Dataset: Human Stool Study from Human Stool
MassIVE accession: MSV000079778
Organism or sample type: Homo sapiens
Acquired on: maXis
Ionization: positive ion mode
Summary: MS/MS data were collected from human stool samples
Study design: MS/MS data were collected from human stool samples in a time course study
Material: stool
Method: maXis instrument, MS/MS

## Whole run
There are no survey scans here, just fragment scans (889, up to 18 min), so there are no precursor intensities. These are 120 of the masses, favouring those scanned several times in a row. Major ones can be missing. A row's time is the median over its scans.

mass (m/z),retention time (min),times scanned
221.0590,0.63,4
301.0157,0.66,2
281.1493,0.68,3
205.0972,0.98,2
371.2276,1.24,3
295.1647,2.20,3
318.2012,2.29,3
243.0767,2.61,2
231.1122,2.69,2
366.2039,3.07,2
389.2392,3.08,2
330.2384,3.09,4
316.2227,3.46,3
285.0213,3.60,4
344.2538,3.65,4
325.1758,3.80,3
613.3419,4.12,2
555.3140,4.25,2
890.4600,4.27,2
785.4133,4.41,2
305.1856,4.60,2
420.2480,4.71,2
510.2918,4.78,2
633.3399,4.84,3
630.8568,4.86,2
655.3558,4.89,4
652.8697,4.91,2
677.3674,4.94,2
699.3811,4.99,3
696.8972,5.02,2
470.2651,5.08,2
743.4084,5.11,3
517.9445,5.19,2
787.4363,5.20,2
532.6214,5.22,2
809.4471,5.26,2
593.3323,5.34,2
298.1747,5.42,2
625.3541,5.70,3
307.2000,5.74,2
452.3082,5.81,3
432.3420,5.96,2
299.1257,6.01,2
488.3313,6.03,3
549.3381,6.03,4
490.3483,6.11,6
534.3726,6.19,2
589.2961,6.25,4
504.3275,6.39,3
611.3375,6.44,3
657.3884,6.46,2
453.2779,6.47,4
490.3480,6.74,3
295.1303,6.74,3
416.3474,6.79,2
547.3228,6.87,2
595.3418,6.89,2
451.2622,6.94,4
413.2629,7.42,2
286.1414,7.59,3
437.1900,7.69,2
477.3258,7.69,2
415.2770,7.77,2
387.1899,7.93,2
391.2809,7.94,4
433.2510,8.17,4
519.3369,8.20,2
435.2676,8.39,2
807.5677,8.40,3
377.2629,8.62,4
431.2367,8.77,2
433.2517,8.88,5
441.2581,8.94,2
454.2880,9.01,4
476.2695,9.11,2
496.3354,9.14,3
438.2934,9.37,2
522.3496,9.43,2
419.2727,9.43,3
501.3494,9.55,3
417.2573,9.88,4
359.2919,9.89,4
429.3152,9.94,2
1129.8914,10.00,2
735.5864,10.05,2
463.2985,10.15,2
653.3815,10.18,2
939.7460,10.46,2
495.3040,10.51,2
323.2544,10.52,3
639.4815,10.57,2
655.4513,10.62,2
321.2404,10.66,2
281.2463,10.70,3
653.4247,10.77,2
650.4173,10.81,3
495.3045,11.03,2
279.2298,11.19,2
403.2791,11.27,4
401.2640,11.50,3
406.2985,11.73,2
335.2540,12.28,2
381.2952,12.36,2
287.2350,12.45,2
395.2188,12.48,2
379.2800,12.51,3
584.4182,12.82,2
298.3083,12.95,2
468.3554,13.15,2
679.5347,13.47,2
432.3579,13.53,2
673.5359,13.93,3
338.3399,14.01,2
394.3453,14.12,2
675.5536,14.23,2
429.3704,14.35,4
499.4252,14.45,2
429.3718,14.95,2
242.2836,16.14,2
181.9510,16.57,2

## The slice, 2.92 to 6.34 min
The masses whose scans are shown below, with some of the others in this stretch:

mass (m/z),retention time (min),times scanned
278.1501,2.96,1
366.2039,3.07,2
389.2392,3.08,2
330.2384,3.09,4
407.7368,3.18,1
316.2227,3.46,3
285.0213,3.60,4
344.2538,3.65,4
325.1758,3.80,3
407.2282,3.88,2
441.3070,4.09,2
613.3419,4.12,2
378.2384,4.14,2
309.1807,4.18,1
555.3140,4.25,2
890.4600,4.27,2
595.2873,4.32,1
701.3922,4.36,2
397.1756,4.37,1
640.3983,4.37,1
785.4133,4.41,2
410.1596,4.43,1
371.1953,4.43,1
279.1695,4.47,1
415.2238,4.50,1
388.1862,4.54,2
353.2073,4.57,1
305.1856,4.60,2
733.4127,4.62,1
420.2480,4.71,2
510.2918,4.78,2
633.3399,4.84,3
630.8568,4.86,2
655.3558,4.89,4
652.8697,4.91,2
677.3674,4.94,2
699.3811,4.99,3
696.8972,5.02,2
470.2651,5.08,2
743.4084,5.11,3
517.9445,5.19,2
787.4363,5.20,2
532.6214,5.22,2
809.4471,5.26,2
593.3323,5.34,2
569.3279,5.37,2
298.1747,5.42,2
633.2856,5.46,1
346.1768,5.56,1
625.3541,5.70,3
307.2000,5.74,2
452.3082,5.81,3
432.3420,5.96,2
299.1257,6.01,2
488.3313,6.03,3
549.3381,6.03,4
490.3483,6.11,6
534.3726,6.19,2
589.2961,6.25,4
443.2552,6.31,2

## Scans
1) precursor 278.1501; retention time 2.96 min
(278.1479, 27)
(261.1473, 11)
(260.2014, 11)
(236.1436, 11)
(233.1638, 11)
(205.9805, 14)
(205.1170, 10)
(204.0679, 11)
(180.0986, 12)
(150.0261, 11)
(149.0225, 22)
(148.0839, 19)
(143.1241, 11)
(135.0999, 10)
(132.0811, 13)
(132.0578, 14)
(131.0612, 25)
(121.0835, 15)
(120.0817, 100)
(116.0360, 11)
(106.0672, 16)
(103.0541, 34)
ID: Candidate ion formulas, none certain: C14H20N3O3+ 0.70. Top candidate: [M+H]+ of C14H19N3O3. If C14H20N3O3+: assigned ions: 149.0225 C8H5O3+, 135.0999 C6H15O3+, 132.0811 C9H10N+, 131.0612 C8H7N2+, 120.0817 C8H10N+, 103.0541 C8H7+.

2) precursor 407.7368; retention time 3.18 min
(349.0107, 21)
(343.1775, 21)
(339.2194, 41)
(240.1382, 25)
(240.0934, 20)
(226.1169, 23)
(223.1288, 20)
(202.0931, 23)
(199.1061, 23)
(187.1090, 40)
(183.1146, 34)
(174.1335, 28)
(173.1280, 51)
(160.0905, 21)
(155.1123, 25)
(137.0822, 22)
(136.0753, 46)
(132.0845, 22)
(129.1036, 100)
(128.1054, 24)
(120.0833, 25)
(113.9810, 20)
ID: Fragments with one fitting formula: 129.1036 C6H13N2O+.

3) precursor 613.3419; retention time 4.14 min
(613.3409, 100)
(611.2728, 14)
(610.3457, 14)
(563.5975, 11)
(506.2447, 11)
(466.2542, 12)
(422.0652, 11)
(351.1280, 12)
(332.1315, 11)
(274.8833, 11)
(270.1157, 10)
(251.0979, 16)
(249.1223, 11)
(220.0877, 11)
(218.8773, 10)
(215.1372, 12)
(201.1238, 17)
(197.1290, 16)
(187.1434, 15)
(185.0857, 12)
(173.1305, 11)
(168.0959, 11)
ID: Composition C26H54NaO14+; not identified further. Another ion of the same compound would help confirm this.

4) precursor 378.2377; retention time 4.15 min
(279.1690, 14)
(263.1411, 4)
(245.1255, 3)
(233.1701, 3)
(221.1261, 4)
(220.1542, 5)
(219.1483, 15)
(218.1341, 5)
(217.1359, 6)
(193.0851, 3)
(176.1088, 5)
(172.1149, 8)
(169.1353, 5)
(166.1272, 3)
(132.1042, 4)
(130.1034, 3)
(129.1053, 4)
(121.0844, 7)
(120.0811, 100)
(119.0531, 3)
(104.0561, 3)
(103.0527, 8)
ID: Best ion formula, uncertain: C20H32N3O4+. Estimated probability 0.70.
Fragment ions:
  103.0527 C8H7+
  120.0811 C8H10N+
  219.1483 C13H19N2O+
  279.1690 C15H23N2O3+ (loss of C5H9NO)

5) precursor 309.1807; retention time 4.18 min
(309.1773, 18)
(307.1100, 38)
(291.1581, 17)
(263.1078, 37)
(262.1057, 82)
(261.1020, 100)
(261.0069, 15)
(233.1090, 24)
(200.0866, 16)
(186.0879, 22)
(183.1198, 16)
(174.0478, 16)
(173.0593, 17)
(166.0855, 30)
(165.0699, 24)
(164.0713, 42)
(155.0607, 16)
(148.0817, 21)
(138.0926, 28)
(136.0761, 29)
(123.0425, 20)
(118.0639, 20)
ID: Composition C16H25N2O4+; not identified further. This scan alone may not settle the call. Some main peaks are unassigned, so the spectrum may be mixed.

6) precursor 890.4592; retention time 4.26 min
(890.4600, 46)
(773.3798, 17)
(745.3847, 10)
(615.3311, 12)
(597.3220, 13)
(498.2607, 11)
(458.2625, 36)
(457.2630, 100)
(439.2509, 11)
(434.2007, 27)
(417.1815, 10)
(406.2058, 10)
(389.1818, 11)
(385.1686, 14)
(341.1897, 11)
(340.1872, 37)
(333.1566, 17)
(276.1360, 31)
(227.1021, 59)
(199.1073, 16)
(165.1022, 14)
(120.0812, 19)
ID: Ion C41H64N9O13+, likely [M+H]+ of C41H63N9O13; structure open. Estimated probability 0.80.
Fragment ions:
  120.0812 C8H10N+
  165.1022 C9H13N2O+
  199.1073 C9H15N2O3+
  890.4600 C41H64N9O13+ precursor

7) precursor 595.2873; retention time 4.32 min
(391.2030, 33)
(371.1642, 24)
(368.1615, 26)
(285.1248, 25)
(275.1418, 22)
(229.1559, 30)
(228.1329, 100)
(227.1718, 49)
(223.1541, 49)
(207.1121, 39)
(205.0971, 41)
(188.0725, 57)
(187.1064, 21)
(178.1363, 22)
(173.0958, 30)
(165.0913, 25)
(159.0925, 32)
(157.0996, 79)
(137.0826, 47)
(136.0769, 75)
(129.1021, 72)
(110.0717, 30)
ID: Ion C30H39N6O7+, likely [M+H]+ of C30H38N6O7; structure open. Estimated probability 0.92. Class: Polypeptides. This scan alone may not settle the call.
Fragment ions:
  110.0717 C5H8N3+
  129.1021 C6H13N2O+
  136.0769 C8H10NO+
  137.0826 C6H9N4+
  157.0996 C12H13+
  159.0925 C10H11N2+
  165.0913 C10H13O2+
  173.0958 C12H13O+
  187.1064 C8H15N2O3+
  205.0971 C11H13N2O2+
  207.1121 C11H15N2O2+
  227.1718 C12H23N2O2+
  228.1329 C10H18N3O3+

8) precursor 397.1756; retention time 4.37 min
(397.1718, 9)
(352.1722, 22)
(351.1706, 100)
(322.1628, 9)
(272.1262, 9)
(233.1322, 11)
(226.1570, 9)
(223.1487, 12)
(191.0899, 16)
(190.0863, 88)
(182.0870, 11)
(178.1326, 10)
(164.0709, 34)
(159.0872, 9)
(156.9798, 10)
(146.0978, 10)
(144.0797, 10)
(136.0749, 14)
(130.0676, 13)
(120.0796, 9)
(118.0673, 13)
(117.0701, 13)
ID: [M+H]+ of C22H24N2O5; probably Benazeprilat, O=C(O)CN1C(=O)C(NC(CCc2ccccc2)C(=O)O)CCc2ccccc21 or a near isomer. Estimated probability 0.82. Class: Carboxylic acids and derivatives.
Fragment ions:
  117.0701 C9H9+
  120.0796 C8H10N+
  136.0749 C8H10NO+
  144.0797 C10H10N+
  164.0709 C9H10NO2+
  190.0863 C11H12NO2+
  223.1487 C17H19+
  226.1570 C16H20N+
  233.1322 C18H17+
  272.1262 C16H18NO3+
  351.1706 C21H23N2O3+ (loss of CH2O2)
  397.1718 C22H25N2O5+ precursor

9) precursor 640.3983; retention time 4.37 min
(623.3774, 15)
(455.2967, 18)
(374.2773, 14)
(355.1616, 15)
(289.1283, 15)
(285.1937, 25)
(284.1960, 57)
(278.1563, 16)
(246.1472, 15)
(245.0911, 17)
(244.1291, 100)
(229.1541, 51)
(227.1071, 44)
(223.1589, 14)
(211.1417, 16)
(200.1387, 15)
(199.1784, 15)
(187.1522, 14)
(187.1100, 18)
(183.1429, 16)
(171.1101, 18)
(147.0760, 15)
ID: Ion C30H54N7O8+, likely [M+H]+ of C30H53N7O8; structure open. This scan alone may not settle the call. Estimated probability 0.84.
Fragment ions:
  147.0760 C5H11N2O3+
  187.1100 C13H15O+
  199.1784 C11H23N2O+
  200.1387 C9H18N3O2+
  229.1541 C11H21N2O3+
  245.0911 C13H13N2O3+
  284.1960 C14H26N3O3+
  355.1616 C15H23N4O6+
  623.3774 C30H51N6O8+ (loss of NH3)

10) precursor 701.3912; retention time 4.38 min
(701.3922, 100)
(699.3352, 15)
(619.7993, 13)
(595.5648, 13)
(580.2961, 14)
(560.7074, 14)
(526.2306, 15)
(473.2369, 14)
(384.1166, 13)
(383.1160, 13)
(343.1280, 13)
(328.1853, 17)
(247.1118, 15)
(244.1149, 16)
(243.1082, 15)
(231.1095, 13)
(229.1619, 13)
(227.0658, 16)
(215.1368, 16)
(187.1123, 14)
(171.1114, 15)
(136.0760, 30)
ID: Best ion formula, uncertain: C30H62NaO16+. Another ion of the same compound would help confirm this.

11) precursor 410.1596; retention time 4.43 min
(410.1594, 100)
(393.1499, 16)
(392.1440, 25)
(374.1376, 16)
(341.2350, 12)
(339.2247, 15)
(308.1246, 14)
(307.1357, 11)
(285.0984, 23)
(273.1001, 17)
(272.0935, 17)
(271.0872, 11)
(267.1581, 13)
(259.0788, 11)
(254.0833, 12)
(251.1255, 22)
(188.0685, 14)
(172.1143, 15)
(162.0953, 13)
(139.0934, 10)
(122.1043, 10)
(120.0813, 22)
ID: Best ion formula, uncertain: C23H24NO6+. This scan alone may not settle the call.

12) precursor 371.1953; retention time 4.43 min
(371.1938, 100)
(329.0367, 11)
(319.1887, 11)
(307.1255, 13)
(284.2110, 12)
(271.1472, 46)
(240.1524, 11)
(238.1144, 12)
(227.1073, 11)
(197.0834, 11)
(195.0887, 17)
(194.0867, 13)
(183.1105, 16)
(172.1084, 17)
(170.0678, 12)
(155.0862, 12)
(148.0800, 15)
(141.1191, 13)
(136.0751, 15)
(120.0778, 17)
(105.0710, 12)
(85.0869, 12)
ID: Candidate ion formulas, none certain: C18H31N2O4S+ 0.09.

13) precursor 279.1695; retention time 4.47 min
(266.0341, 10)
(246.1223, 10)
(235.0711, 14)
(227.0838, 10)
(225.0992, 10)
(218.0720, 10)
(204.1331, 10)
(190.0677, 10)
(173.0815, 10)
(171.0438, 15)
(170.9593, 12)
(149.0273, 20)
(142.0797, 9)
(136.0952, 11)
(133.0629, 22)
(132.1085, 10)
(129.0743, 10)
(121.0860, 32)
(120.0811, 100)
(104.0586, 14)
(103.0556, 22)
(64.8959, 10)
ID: Ion C15H23N2O3+, likely [M+H]+ of C15H22N2O3; structure open. This scan alone may not settle the call. Estimated probability 0.84.
Fragment ions:
  103.0556 C8H7+
  120.0811 C8H10N+
  133.0629 C9H9O+
  136.0952 C5H14NO3+

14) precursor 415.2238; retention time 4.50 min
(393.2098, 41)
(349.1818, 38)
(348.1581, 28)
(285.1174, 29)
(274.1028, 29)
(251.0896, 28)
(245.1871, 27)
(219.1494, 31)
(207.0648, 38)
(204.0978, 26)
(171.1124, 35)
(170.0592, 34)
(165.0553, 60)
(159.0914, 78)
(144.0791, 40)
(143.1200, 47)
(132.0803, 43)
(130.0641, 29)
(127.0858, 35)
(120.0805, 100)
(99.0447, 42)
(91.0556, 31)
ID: Candidate ion formulas, none certain: C23H31N2O5+ 0.18.

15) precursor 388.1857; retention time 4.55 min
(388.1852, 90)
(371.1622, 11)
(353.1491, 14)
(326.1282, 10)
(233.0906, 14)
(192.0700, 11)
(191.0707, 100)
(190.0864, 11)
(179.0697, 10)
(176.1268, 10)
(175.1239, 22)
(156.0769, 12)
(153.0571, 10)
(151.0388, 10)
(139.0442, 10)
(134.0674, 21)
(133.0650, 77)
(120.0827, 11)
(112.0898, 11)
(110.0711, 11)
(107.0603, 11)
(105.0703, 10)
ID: Ion C20H26N3O5+, likely [M+H]+ of C20H25N3O5; structure open. This scan alone may not settle the call. Estimated probability 0.79.
Fragment ions:
  105.0703 C8H9+
  107.0603 C6H7N2+
  110.0711 C5H8N3+
  133.0650 C9H9O+
  151.0388 C8H7O3+
  156.0769 C6H10N3O2+
  175.1239 C11H15N2+
  179.0697 C10H11O3+
  190.0864 C11H12NO2+
  191.0707 C11H11O3+
  233.0906 C12H13N2O3+
  353.1491 C20H21N2O4+ (loss of H2O + NH3)
  371.1622 C20H23N2O5+ (loss of NH3)
  388.1852 C20H26N3O5+ precursor

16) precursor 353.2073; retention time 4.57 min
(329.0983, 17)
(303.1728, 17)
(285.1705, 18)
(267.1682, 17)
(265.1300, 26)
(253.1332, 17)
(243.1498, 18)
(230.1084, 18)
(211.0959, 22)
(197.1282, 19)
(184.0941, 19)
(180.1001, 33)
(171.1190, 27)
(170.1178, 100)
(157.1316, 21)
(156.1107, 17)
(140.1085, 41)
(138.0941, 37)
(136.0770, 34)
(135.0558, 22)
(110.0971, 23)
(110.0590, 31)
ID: Best ion formula, uncertain: C18H29N2O5+. This scan alone may not settle the call. Estimated probability 0.82.
Fragment ions:
  110.0590 C6H8NO+
  110.0971 C7H12N+
  135.0558 C7H7N2O+
  136.0770 C8H10NO+
  157.1316 C8H17N2O+
  170.1178 C9H16NO2+
  180.1001 C10H14NO2+
  184.0941 C9H14NO3+
  197.1282 C10H17N2O2+
  211.0959 C11H15O4+
  243.1498 C15H19N2O+
  253.1332 C16H17N2O+
  267.1682 C14H23N2O3+ (loss of C4H6O2)
  285.1705 C15H25O5+ (loss of C3H4N2)

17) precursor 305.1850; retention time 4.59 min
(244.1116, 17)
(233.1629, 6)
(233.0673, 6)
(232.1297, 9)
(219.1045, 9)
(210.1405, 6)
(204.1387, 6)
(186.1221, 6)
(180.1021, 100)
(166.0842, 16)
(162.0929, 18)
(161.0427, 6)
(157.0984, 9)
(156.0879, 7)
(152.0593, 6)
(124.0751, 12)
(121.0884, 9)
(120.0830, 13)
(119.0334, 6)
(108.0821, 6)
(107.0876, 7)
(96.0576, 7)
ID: Ion C17H25N2O3+, likely [M+H]+ of C17H24N2O3; structure open. This scan alone may not settle the call. Estimated probability 0.73.
Fragment ions:
  108.0821 C7H10N+
  124.0751 C7H10NO+
  166.0842 C9H12NO2+
  180.1021 C10H14NO2+
  204.1387 C13H18NO+
  232.1297 C14H18NO2+ (loss of C3H7NO)
  233.1629 C14H21N2O+ (loss of C3H4O2)

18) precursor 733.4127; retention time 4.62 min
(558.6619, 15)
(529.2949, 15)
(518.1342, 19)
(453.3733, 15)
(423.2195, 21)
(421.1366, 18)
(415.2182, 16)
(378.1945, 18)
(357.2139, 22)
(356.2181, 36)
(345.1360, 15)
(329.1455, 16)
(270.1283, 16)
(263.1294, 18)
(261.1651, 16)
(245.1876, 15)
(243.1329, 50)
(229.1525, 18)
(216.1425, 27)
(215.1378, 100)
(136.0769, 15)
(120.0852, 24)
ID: Ion C36H57N6O10+, likely [M+H]+ of C36H56N6O10; structure open. This scan alone may not settle the call. Estimated probability 0.79.
Fragment ions:
  136.0769 C8H10NO+
  215.1378 C10H19N2O3+
  229.1525 C11H21N2O3+
  421.1366 C18H21N4O8+

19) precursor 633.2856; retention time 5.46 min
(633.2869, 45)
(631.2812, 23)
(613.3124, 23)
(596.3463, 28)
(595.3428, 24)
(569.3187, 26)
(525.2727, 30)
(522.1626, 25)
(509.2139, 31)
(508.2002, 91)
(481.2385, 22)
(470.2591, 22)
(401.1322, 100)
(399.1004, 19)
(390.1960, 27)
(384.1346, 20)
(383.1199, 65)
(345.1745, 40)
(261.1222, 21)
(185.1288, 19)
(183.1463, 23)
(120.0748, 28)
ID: Unassigned.

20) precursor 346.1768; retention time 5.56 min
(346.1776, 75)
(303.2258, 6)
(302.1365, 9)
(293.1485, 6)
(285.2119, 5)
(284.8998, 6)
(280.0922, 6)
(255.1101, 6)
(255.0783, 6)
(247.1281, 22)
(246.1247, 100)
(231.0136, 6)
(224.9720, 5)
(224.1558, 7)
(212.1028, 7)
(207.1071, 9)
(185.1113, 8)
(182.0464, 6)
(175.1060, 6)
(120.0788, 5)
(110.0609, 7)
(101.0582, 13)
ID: Candidate ion formulas, none certain: C18H24N3O4+ 0.19.

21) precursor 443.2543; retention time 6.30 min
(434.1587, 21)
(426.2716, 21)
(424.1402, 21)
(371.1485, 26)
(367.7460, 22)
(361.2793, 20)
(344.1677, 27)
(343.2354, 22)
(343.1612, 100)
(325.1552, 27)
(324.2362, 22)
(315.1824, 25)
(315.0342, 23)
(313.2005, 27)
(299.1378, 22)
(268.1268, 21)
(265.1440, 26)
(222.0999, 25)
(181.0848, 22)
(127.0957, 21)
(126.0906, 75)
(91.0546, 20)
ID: Candidate ion formulas, none certain: C25H35N2O5+ 0.11.

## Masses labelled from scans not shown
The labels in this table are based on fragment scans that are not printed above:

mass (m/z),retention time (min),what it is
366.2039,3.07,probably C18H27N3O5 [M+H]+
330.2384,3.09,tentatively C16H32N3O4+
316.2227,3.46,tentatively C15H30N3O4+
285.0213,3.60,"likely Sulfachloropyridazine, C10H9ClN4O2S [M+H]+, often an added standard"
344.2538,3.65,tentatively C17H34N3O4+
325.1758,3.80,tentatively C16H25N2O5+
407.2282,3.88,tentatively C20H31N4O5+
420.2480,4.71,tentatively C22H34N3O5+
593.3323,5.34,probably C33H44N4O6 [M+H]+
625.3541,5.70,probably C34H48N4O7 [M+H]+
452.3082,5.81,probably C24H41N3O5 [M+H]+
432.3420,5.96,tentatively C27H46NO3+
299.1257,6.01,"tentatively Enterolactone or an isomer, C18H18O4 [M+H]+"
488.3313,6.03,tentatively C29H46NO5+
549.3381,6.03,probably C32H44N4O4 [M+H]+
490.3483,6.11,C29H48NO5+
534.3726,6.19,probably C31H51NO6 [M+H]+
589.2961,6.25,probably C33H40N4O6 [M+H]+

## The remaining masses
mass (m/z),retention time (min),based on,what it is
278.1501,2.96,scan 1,unknown
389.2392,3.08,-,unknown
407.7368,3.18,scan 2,unknown
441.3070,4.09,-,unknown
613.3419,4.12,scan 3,probably C26H54NaO14+
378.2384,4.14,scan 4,tentatively C20H32N3O4+
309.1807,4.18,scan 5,probably C16H25N2O4+ (the spectrum may be mixed)
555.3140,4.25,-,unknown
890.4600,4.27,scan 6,probably C41H63N9O13 [M+H]+
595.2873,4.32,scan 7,probably C30H38N6O7 [M+H]+
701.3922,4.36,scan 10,tentatively C30H62NaO16+
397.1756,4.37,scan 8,"likely Benazeprilat or an isomer, C22H24N2O5 [M+H]+"
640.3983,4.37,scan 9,probably C30H53N7O8 [M+H]+
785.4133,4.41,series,"probably a PEG-type polymer or detergent, in a series 44.026 Da apart in neutral mass"
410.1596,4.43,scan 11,tentatively C23H24NO6+
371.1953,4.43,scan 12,unknown
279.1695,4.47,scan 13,probably C15H22N2O3 [M+H]+
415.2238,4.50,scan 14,unknown
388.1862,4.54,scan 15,probably C20H25N3O5 [M+H]+
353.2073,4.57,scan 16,tentatively C18H29N2O5+
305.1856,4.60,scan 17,probably C17H24N2O3 [M+H]+
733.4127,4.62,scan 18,probably C36H56N6O10 [M+H]+
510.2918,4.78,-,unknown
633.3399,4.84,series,"probably a PEG-type polymer or detergent, in a series 44.026 Da apart in neutral mass"
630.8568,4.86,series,"probably a PEG-type polymer or detergent, in a series 44.026 Da apart in neutral mass"
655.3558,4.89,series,"probably a PEG-type polymer or detergent, in a series 44.026 Da apart in neutral mass"
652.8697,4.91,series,"probably a PEG-type polymer or detergent, in a series 44.026 Da apart in neutral mass"
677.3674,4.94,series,"probably a PEG-type polymer or detergent, in a series 44.026 Da apart in neutral mass"
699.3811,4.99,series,"probably a PEG-type polymer or detergent, in a series 44.026 Da apart in neutral mass"
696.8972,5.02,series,"probably a PEG-type polymer or detergent, in a series 44.026 Da apart in neutral mass"
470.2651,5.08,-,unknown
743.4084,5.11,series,"probably a PEG-type polymer or detergent, in a series 44.026 Da apart in neutral mass"
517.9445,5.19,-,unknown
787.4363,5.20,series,"probably a PEG-type polymer or detergent, in a series 44.026 Da apart in neutral mass"
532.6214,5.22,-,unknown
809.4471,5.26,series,"probably a PEG-type polymer or detergent, in a series 44.026 Da apart in neutral mass"
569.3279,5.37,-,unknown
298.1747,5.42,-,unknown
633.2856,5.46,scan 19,unknown
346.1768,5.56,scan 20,unknown
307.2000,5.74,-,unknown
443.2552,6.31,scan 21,unknown